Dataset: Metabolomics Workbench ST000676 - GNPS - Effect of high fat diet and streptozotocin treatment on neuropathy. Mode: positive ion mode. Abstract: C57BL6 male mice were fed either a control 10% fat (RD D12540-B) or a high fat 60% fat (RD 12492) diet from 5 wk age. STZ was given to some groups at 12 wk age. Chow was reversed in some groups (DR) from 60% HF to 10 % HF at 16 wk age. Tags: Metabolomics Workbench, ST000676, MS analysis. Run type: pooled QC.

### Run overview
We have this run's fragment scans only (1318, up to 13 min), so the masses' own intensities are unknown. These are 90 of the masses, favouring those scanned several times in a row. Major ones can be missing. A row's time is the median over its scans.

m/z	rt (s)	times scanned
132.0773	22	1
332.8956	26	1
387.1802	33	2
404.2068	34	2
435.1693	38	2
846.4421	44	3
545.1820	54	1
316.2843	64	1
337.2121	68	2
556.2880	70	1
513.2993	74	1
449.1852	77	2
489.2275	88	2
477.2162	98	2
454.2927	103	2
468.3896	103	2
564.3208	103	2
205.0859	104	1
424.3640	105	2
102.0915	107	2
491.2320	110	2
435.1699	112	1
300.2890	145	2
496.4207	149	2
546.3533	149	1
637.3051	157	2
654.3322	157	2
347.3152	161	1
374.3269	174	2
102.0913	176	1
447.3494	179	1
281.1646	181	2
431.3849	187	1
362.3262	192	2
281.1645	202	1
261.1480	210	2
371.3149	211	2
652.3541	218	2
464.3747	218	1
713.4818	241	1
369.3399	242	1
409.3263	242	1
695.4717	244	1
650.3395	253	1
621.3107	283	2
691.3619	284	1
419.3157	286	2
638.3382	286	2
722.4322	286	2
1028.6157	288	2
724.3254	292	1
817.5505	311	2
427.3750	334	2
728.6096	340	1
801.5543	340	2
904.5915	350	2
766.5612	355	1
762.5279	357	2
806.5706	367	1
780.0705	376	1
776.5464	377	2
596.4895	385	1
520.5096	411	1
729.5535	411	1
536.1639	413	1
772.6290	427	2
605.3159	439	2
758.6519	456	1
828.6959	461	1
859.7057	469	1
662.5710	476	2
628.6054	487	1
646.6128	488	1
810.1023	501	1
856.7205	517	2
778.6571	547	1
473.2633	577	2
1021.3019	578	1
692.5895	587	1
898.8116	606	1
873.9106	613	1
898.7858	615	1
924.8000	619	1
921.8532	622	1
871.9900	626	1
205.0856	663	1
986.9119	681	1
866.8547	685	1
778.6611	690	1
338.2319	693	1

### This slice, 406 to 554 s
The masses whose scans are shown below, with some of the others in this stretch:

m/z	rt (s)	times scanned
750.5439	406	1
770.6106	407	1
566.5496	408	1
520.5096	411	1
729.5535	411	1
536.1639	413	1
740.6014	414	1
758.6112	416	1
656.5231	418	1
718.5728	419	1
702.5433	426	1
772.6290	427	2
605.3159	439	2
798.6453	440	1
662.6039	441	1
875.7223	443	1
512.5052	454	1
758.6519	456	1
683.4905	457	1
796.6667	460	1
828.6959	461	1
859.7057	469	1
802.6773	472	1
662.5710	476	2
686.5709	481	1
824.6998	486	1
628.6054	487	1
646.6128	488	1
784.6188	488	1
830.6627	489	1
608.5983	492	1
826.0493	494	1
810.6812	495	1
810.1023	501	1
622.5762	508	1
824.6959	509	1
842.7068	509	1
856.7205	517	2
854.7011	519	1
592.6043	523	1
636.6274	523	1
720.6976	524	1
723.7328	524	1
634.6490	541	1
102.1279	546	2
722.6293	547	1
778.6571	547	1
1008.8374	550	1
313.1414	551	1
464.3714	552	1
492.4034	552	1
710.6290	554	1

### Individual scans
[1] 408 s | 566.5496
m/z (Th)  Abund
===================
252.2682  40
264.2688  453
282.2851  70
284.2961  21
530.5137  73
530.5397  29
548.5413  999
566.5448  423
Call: The ion is C36H72NO3+. (p = 1.00). Likely class: Sphingolipids.
Fragment ions:
  566.5448: C36H72NO3+ (precursor)
  548.5413: C36H70NO2+ loss of H2O
  264.2688: C18H34N+
  252.2682: C17H34N+

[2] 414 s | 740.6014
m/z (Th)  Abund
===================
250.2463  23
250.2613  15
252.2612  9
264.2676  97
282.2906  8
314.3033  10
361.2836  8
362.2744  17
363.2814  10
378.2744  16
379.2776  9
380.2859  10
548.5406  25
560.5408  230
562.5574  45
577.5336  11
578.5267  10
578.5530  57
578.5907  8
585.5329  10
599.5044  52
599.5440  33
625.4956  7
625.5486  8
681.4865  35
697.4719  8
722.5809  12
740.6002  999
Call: Fragments are those of a hexosylceramide. Mass fits HexCer 18:1;O2/19:1, C43H81NO8, as [M+H]+.
Fragment ions:
  740.6002: C43H82NO8+ (precursor)
  578.5530: C37H72NO3+
  578.5267: C40H68NO+
  577.5336: C41H69O+
  562.5574: C37H72NO2+
  560.5408: C37H70NO2+
  548.5406: C36H70NO2+
  314.3033: C19H40NO2+
  264.2676: C18H34N+

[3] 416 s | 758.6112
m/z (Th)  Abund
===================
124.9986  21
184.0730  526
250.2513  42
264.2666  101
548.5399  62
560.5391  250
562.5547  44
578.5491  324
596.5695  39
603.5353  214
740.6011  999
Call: Precursor loses H2O to 740.6011, C6H12O6 to 578.5491. Candidate ion formulas, none certain: C41H85NNaO9+, score 0.30.

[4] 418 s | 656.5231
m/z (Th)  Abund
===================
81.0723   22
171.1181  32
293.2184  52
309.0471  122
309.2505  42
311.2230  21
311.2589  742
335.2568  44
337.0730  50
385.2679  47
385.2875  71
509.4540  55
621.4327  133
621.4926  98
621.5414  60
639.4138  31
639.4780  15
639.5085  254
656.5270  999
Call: C41H70NO5+; most likely C41H66O5 as [M+NH4]+. No structure assigned. (p = 0.93).
Fragment ions:
  656.5270: C41H70NO5+ (precursor)
  509.4540: C32H61O4+
  335.2568: C21H35O3+
  311.2589: C19H35O3+

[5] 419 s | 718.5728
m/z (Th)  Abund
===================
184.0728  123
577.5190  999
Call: Tentatively the lipid PC O-32:1 (C40H80NO7P, [M+H]+). This scan alone may not settle the call. (p = 0.67).
Fragment ions:
  577.5190: C37H69O4+
  184.0728: C5H15NO4P+

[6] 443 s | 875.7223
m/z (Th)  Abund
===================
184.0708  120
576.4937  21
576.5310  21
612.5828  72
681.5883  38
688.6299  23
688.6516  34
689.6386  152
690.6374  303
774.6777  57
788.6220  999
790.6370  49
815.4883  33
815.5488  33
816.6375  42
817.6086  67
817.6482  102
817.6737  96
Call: Tentative composition C49H100N2O8P+.

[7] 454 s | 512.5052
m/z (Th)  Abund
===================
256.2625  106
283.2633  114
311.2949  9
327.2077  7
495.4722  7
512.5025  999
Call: The ion is C32H66NO3+. (p = 0.99).
Fragment ions:
  512.5025: C32H66NO3+ (precursor)
  311.2949: C20H39O2+
  283.2633: C18H35O2+
  256.2625: C16H34NO+

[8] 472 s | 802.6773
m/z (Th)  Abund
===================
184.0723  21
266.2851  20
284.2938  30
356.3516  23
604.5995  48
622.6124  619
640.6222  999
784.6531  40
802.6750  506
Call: The ion is C46H92NO9+. (p = 0.98).
Fragment ions:
  802.6750: C46H92NO9+ (precursor)
  640.6222: C40H82NO4+
  622.6124: C40H80NO3+
  604.5995: C40H78NO2+

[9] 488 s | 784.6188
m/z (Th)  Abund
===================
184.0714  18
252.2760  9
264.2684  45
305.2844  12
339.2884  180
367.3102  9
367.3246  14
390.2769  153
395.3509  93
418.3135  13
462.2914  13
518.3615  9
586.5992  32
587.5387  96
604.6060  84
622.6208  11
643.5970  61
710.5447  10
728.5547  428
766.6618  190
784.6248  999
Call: Lipid PE O-40:3 (C45H86NO7P, [M+H]+); chains and positions are not fixed. (p = 0.96).
Fragment ions:
  784.6248: C45H87NO7P+ (precursor)
  728.5547: C41H79NO7P+ loss of C4H8
  643.5970: C43H79O3+
  587.5387: C39H71O3+
  395.3509: C25H47O3+
  339.2884: C21H39O3+
  264.2684: C18H34N+

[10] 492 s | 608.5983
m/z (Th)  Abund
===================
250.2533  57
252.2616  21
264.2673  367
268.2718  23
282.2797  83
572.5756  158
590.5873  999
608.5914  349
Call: Level 3: Cer 18:1;O2/21:0 | C39H77NO3 | [M+H]+. Double-bond positions are not determined.
Fragment ions:
  608.5914: C39H78NO3+ (precursor)
  590.5873: C39H76NO2+ loss of H2O
  572.5756: C39H74NO+ loss of 2 H2O
  282.2797: C18H36NO+
  264.2673: C18H34N+
  250.2533: C17H32N+

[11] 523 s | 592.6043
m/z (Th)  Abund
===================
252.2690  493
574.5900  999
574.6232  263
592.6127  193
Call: Tentative composition C39H78NO2+. (p = 0.90).
Fragment ions:
  574.5900: C39H76NO+ loss of H2O
  252.2690: C17H34N+

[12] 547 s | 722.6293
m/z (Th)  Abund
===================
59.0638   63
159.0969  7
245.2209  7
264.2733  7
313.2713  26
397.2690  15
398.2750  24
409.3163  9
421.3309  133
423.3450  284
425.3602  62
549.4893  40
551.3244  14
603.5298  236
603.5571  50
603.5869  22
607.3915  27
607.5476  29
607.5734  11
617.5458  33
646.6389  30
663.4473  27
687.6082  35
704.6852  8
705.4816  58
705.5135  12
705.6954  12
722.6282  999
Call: C44H84NO6+; most likely C44H80O6 as [M+NH4]+. No structure assigned. This scan alone may not settle the call. (p = 0.92).
Fragment ions:
  722.6282: C44H84NO6+ (precursor)
  617.5458: C40H73O4+
  603.5298: C39H71O4+
  549.4893: C35H65O4+
  425.3602: C26H49O4+
  423.3450: C26H47O4+
  421.3309: C26H45O4+
  313.2713: C19H37O3+

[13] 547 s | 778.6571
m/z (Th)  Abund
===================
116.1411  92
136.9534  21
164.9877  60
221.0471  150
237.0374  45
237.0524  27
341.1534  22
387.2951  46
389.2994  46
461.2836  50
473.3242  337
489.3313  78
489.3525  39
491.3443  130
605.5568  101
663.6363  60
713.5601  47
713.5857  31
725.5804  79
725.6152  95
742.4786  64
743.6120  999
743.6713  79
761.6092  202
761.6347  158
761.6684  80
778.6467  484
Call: Tentative composition C47H88NO7+. This spectrum alone may not be enough to confirm it.

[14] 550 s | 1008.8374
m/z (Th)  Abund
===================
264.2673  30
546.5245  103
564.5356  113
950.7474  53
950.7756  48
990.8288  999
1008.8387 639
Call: C60H114NO10+; most likely C60H113NO10 as [M+H]+. No structure assigned. (p = 0.96). Likely class: Sphingolipids.
Fragment ions:
  1008.8387: C60H114NO10+ (precursor)
  990.8288: C60H112NO9+ loss of H2O
  564.5356: C36H70NO3+
Chance of each structure for C60H113NO10 [M+H]+:
  0.50 CCCCCCC=CCCCCCCCCCC(=O)OC1C(OCC(NC(=O)C(O)CCCCCCCCCCCCCCCC)C(O)C=CCCCCCCCCCCCCC)OC(CO)C(O)C1O
  0.50 none of these

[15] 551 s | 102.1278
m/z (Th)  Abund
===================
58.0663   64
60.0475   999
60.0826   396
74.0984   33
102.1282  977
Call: Tentative composition C6H16N+. Much of the strong signal is not assigned to this ion.

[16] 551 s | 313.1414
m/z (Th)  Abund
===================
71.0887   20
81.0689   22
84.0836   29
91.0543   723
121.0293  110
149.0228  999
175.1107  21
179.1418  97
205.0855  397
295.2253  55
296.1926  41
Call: Likely Benzyl butyl phthalate, CCCCOC(=O)c1ccccc1C(=O)OCc1ccccc1 or a close isomer (C19H20O4, [M+H]+). (p = 0.80).
Fragment ions:
  205.0855: C12H13O3+
  149.0228: C8H5O3+
  91.0543: C7H7+
Chance of each structure for C19H20O4 [M+H]+:
  0.44 Benzyl butyl phthalate, CCCCOC(=O)c1ccccc1C(=O)OCc1ccccc1
  0.56 none of these

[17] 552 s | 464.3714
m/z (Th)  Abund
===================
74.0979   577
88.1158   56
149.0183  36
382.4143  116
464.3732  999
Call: Tentative composition C28H50NO4+. This scan alone may not settle the call.

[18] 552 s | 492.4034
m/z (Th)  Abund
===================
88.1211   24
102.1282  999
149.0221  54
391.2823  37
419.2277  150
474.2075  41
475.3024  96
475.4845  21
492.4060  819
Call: Tentative composition C30H54NO4+. (p = 0.81).
Fragment ions:
  492.4060: C30H54NO4+ (precursor)
  149.0221: C8H5O3+

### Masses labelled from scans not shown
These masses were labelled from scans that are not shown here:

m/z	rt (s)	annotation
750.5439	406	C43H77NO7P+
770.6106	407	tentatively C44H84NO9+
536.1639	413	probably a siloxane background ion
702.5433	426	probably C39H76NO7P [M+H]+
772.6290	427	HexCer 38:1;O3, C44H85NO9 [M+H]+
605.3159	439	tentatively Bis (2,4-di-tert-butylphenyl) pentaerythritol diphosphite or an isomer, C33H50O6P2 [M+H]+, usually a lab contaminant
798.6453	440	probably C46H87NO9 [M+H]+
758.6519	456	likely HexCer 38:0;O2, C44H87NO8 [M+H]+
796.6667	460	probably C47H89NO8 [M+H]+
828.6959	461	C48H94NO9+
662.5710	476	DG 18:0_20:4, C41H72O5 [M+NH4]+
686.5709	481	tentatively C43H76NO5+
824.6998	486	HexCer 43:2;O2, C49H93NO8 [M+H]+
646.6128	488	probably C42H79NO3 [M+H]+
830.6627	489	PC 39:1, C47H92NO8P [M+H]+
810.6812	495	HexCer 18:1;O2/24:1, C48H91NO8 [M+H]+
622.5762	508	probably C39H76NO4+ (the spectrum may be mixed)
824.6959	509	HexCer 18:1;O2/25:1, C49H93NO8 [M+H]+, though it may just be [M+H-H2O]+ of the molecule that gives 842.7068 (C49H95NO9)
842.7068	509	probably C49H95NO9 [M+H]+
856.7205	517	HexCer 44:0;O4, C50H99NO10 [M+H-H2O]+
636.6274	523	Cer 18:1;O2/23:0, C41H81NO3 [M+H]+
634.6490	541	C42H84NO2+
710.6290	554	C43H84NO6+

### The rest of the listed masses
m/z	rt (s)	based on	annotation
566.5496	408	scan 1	C36H72NO3+
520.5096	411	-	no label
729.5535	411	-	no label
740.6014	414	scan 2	HexCer 18:1;O2/19:1, C43H81NO8 [M+H]+
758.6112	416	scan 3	no label
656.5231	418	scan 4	probably C41H66O5 [M+NH4]+
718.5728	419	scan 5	tentatively PC O-32:1, C40H80NO7P [M+H]+
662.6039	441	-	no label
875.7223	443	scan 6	tentatively C49H100N2O8P+
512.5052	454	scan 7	C32H66NO3+
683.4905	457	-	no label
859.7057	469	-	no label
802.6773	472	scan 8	C46H92NO9+
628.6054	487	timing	probably [M+H-H2O]+ of the molecule that gives 646.6128 (C42H79NO3)
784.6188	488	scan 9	PE O-40:3, C45H86NO7P [M+H]+
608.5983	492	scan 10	Cer 18:1;O2/21:0, C39H77NO3 [M+H]+
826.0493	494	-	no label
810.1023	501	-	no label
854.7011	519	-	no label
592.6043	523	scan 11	tentatively C39H78NO2+
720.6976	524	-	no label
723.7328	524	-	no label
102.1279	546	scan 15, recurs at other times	tentatively C6H16N+ (the spectrum may be mixed) (perhaps background, or a peak's tail)
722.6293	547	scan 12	probably C44H80O6 [M+NH4]+
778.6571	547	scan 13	tentatively C47H88NO7+
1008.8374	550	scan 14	probably C60H113NO10 [M+H]+
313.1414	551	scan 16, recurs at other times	likely Benzyl butyl phthalate or an isomer, C19H20O4 [M+H]+, usually a lab contaminant (perhaps background, or a peak's tail)
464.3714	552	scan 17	tentatively C28H50NO4+
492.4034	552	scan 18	tentatively C30H54NO4+

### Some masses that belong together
- At 488 s, 2 masses probably come from one molecule, C42H79NO3: 646.6128 [M+H]+ and 628.6054 [M+H-H2O]+.